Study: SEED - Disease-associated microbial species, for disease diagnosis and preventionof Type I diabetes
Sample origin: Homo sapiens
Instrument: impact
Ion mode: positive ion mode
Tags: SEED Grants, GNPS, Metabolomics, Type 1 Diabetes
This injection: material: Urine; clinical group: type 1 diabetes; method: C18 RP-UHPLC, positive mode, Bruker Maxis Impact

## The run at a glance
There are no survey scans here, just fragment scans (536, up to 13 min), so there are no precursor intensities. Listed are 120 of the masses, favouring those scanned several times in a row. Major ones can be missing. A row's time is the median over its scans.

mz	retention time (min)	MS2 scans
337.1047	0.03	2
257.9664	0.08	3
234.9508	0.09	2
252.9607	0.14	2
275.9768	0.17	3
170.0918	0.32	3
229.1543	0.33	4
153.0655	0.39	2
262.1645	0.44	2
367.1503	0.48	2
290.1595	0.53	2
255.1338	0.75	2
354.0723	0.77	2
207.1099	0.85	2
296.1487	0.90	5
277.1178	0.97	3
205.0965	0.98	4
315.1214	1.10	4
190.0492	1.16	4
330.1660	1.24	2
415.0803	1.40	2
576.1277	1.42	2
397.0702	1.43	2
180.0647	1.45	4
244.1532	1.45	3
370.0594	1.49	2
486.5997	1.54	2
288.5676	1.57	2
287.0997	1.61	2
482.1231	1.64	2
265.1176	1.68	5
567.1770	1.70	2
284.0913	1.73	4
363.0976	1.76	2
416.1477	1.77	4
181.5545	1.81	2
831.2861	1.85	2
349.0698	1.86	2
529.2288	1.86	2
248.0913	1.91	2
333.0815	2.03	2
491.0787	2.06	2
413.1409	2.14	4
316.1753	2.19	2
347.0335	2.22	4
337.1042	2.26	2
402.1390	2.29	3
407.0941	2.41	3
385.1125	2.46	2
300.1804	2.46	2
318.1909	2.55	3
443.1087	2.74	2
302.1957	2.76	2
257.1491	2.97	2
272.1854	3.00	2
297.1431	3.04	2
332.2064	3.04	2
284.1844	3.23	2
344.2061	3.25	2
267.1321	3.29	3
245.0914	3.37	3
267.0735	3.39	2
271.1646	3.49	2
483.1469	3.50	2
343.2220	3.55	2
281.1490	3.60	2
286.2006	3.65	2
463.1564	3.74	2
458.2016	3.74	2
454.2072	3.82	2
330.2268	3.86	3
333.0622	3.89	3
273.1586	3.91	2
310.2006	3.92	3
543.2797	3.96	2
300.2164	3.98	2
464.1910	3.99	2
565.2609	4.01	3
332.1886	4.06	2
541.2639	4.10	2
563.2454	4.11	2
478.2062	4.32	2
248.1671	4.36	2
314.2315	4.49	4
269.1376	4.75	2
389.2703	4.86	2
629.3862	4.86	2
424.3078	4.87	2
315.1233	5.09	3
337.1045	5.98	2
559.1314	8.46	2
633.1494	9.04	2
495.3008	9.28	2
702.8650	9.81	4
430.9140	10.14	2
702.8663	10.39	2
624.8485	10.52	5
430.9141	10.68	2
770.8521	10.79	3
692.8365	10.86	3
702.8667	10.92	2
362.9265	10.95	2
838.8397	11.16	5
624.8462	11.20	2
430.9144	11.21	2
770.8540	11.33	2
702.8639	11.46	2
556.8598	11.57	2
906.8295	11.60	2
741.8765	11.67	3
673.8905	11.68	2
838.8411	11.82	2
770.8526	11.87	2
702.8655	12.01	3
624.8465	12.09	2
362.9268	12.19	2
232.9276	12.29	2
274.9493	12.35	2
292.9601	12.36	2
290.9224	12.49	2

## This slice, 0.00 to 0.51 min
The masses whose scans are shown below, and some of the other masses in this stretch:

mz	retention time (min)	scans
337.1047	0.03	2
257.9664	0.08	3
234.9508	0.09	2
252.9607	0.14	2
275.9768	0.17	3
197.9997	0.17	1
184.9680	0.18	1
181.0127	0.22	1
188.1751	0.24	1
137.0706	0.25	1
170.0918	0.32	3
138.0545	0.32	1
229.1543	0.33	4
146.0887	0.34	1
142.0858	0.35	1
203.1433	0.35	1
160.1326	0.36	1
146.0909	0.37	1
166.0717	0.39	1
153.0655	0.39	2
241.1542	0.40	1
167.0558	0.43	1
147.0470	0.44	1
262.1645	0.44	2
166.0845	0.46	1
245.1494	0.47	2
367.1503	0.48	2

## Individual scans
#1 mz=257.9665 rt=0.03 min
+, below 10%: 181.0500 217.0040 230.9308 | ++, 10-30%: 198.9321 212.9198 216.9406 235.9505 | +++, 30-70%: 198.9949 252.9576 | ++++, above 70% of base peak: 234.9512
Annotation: Likely inorganic or metal-containing ion. Estimated probability 0.80.

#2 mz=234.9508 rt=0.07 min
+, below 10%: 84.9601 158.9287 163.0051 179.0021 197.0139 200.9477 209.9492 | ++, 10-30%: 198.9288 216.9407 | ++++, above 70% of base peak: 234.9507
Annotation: Likely inorganic or metal-containing ion. Estimated probability 0.80.

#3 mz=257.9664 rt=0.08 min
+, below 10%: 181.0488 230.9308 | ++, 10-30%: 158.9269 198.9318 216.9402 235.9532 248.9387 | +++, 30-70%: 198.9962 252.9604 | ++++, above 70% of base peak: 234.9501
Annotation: Likely inorganic or metal-containing ion. Estimated probability 0.80.

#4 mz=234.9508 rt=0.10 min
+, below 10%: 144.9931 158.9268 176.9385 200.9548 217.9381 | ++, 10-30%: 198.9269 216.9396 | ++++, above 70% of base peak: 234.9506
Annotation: Likely inorganic or metal-containing ion. Estimated probability 0.80.

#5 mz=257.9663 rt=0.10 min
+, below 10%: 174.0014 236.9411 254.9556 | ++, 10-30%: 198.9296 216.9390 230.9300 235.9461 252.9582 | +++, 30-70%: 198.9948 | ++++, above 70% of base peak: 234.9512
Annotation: Likely inorganic or metal-containing ion. Estimated probability 0.80.

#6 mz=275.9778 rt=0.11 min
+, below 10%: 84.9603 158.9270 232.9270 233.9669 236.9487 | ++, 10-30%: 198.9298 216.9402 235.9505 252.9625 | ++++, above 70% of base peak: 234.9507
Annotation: Likely inorganic or metal-containing ion. Estimated probability 0.80.

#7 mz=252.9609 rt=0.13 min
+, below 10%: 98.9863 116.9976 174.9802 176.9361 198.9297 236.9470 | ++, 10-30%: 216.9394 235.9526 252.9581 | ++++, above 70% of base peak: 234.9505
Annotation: Likely inorganic or metal-containing ion. Estimated probability 0.80.

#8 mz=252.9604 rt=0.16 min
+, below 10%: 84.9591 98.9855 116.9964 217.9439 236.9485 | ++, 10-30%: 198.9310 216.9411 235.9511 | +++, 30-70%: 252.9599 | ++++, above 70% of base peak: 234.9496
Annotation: Likely inorganic or metal-containing ion. Estimated probability 0.80.

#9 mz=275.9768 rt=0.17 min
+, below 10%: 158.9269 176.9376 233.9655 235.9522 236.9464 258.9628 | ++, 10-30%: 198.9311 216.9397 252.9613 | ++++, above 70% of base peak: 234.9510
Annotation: Likely inorganic or metal-containing ion. Estimated probability 0.80.

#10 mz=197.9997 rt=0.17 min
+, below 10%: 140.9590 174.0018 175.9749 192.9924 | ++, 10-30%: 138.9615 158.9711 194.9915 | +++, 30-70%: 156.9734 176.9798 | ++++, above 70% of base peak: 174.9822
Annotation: Likely inorganic or metal-containing ion. Estimated probability 0.80.

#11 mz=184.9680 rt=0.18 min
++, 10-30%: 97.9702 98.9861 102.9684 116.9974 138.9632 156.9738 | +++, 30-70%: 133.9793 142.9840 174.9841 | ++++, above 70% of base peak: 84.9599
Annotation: Likely inorganic or metal-containing ion. Estimated probability 0.80.

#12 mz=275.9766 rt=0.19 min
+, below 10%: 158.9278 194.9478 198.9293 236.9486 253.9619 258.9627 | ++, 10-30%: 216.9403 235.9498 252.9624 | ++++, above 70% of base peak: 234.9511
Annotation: Likely inorganic or metal-containing ion. Estimated probability 0.80.

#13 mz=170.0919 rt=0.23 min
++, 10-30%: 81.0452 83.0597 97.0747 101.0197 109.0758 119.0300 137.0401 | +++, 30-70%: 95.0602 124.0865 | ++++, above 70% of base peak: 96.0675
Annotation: Mass differences fit CH2O2 to 124.0865, C2H5NO2 to 95.0602. Assigned product ions: 124.0865 C6H10N3+, 109.0758 C6H9N2+, 97.0747 C5H9N2+, 95.0602 C5H7N2+. [M+H]+ of C7H11N3O2, probably 3-methylhistidine, Cn1cncc1CC(N)C(=O)O. Estimated probability 0.73. Class: Carboxylic acids and derivatives.
Candidates for C7H11N3O2 [M+H]+, with the chance of each: 3-methylhistidine, Cn1cncc1CC(N)C(=O)O: 0.73 | 1-Methyl-L-histidine, Cn1cnc(CC(N)C(=O)O)c1: 0.05 | something else: 0.22

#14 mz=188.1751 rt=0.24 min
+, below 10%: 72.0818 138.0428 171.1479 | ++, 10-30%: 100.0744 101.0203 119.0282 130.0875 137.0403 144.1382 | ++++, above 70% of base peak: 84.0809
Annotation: [M+H]+ of C9H21N3O, probably N1-Acetylspermidine, CC(=O)NCCCNCCCCN. Estimated probability 0.83. Class: Carboximidic acids and derivatives. A better scan would help confirm this.
Candidates for C9H21N3O [M+H]+, with the chance of each: N1-Acetylspermidine, CC(=O)NCCCNCCCCN: 0.83 | something else: 0.17

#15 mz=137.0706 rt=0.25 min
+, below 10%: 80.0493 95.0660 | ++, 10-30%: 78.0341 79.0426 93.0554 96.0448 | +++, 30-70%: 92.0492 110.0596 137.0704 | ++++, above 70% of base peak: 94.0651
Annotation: The ion is C7H9N2O+. Estimated probability 1.00. Class: Pyridines and derivatives.
Candidates for C7H9N2O [M]+, with the chance of each: 1-Methylnicotinamide, C[n+]1cccc(C(N)=O)c1: 0.44 | something else: 0.56

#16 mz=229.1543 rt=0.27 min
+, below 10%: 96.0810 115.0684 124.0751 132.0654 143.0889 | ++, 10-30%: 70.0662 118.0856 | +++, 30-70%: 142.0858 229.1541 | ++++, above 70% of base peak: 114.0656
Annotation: Best ion formula, uncertain: C11H21N2O3+. A better scan would help confirm this.

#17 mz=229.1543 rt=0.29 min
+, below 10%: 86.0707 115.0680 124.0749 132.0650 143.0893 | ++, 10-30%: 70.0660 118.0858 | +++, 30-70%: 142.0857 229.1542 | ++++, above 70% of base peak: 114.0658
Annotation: Best ion formula, uncertain: C11H21N2O3+. A better scan would help confirm this.

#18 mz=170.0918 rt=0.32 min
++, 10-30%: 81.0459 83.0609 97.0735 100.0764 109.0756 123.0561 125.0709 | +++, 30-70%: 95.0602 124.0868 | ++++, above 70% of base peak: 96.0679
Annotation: Mass differences fit CH3NO to 125.0709, CH2O2 to 124.0868, C2H5NO2 to 95.0602. Assigned product ions: 125.0709 C6H9N2O+, 124.0868 C6H10N3+, 95.0602 C5H7N2+. [M+H]+ of C7H11N3O2, probably 3-methylhistidine, Cn1cncc1CC(N)C(=O)O. Estimated probability 0.73.
Candidates for C7H11N3O2 [M+H]+, with the chance of each: 3-methylhistidine, Cn1cncc1CC(N)C(=O)O: 0.73 | 1-Methyl-L-histidine, Cn1cnc(CC(N)C(=O)O)c1: 0.05 | something else: 0.22

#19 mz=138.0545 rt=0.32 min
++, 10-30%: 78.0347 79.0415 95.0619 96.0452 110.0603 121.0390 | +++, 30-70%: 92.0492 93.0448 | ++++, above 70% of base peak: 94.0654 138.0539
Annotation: The ion is C7H8NO2+. Estimated probability 0.99. Class: Pyridines and derivatives.

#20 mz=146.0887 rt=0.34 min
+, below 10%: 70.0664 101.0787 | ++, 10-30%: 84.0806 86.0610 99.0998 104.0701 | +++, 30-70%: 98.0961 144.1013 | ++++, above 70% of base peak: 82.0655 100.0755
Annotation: Fragments with one fitting formula: 98.0961 C6H12N+, 84.0806 C5H10N+. No confident formula. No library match.

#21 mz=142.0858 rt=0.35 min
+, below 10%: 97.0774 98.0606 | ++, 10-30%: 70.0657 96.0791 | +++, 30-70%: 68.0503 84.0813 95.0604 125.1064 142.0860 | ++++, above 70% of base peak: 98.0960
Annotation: The ion is C7H12NO2+. Possibly formed in the source. Estimated probability 0.97.

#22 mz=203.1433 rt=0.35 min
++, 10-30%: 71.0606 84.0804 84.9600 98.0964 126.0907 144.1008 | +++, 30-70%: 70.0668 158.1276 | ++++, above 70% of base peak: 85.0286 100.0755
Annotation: No confident formula. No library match.

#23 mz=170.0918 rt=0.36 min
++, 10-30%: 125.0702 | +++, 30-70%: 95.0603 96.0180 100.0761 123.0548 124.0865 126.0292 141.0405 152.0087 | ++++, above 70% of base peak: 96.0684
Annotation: Likely formula C7H11N3O2 ([M+H]+, ion C7H12N3O2+). Estimated probability 0.96.
Candidates for C7H11N3O2 [M+H]+, with the chance of each: 3-methylhistidine, Cn1cncc1CC(N)C(=O)O: 0.23 | 1-Methyl-L-histidine, Cn1cnc(CC(N)C(=O)O)c1: 0.06 | something else: 0.71

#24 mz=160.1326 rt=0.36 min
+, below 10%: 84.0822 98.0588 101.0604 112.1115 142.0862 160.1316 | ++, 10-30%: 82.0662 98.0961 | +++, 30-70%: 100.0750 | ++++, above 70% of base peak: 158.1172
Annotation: Peaks explained: 112.1115 C7H14N+, 100.0750 C5H10NO+, 98.0961 C6H12N+, 98.0588 C5H8NO+. The ion is C8H18NO2+.

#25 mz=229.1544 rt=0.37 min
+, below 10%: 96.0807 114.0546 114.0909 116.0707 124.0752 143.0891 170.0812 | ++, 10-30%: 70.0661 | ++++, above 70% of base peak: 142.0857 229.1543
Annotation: Peaks explained: 142.0857 C7H12NO2+, 114.0546 C5H8NO2+, 96.0807 C6H10N+. Tentatively Tmap, CC(C(=O)N1CCCC1C(=O)[O-])[N+](C)(C)C (C11H21N2O3, [M]+). Estimated probability 0.68.
Candidates, with the chance of each: Tmap, CC(C(=O)N1CCCC1C(=O)[O-])[N+](C)(C)C as [M]+: 0.68 | C[N+](C)(C)CCC(=O)N1CCCC1C(=O)O as [M]+ (in silico): 0.03 | something else: 0.29

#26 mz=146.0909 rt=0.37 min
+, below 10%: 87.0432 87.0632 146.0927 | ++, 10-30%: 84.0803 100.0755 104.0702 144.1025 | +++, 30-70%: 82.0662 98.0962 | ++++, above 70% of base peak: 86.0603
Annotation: Likely formula C5H11N3O2 ([M+H]+, ion C5H12N3O2+).

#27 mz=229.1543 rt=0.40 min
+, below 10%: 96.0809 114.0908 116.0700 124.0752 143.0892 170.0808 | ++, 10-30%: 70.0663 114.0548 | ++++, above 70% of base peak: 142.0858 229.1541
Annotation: Tentatively Tmap, CC(C(=O)N1CCCC1C(=O)[O-])[N+](C)(C)C (C11H21N2O3, [M]+). Estimated probability 0.69.
Candidates, with the chance of each: Tmap, CC(C(=O)N1CCCC1C(=O)[O-])[N+](C)(C)C as [M]+: 0.69 | C[N+](C)(C)CCC(=O)N1CCCC1C(=O)O as [M]+ (in silico): 0.03 | something else: 0.28

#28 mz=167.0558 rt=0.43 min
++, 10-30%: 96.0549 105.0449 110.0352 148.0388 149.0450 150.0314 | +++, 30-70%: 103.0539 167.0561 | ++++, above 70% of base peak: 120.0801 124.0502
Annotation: Mass differences fit H2O to 149.0450, HNCO to 124.0502. Likely formula C6H6N4O2 ([M+H]+, ion C6H7N4O2+).

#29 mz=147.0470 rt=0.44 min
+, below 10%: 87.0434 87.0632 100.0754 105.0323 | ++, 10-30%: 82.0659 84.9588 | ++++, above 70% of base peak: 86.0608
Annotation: Fragments with one fitting formula: 87.0434 C4H7O2+. No confident formula. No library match.

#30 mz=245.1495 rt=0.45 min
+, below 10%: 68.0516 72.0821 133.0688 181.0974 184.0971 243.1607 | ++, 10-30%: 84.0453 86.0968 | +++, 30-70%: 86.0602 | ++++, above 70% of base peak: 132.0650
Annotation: Tentatively CC(C)CC(N)C(=O)N1CC(O)CC1C(=O)O or a related isomer (C11H20N2O4, [M+H]+). Estimated probability 0.67. Class: Carboxylic acids and derivatives.

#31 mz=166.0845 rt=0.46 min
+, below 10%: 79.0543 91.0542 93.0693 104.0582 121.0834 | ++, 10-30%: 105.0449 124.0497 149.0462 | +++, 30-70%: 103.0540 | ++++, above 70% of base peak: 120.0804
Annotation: Fragments with one fitting formula: 124.0497 C5H6N3O+, 120.0804 C8H10N+, 105.0449 C6H5N2+, 103.0540 C8H7+, 91.0542 C7H7+. No confident formula. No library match.

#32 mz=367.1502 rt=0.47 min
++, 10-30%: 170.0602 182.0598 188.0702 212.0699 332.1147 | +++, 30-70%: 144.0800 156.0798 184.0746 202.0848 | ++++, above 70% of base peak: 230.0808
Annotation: Assigned product ions: 230.0808 C13H12NO3+, 156.0798 C11H10N+. Formula C17H22N2O7 ([M+H]+), rings plus double bonds: 8. No structure assigned.

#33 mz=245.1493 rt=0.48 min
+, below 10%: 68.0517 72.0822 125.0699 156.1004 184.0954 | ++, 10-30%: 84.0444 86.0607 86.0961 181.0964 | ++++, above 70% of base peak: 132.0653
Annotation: Assigned ions: 132.0653 C5H10NO3+, 86.0961 C5H12N+, 86.0607 C4H8NO+, 84.0444 C4H6NO+. Tentatively CC(C)CC(N)C(=O)N1CC(O)CC1C(=O)O or a related isomer (C11H20N2O4, [M+H]+). Estimated probability 0.66. Class: Carboxylic acids and derivatives.

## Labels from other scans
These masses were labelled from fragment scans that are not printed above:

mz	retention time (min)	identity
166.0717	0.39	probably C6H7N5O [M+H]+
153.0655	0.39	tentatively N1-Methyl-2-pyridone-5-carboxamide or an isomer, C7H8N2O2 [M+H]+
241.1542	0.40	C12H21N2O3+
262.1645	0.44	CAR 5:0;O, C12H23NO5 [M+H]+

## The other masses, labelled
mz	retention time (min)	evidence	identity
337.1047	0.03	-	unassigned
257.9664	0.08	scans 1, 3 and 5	probably an inorganic or metal-containing ion
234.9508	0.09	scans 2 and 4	probably an inorganic or metal-containing ion
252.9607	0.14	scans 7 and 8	probably an inorganic or metal-containing ion
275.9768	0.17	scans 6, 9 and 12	probably an inorganic or metal-containing ion
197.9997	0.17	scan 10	probably an inorganic or metal-containing ion
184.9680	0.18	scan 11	probably an inorganic or metal-containing ion
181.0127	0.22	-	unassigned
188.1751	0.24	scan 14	likely N1-Acetylspermidine, C9H21N3O [M+H]+
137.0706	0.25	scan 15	C7H9N2O+
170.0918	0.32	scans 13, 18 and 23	likely 3-methylhistidine, C7H11N3O2 [M+H]+
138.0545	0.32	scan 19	C7H8NO2+
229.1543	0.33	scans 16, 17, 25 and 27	tentatively Tmap, C11H21N2O3 [M]+
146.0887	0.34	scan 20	unassigned
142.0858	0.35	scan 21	probably C7H12NO2+
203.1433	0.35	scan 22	unassigned
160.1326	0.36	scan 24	probably C8H18NO2+
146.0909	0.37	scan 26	probably C5H11N3O2 [M+H]+
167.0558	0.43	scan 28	probably C6H6N4O2 [M+H]+
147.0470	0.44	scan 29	unassigned
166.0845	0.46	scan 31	unassigned
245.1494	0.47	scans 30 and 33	tentatively CC(C)CC(N)C(=O)N1CC(O)CC1C(=O)O or an isomer, C11H20N2O4 [M+H]+
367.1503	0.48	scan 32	probably C17H22N2O7 [M+H]+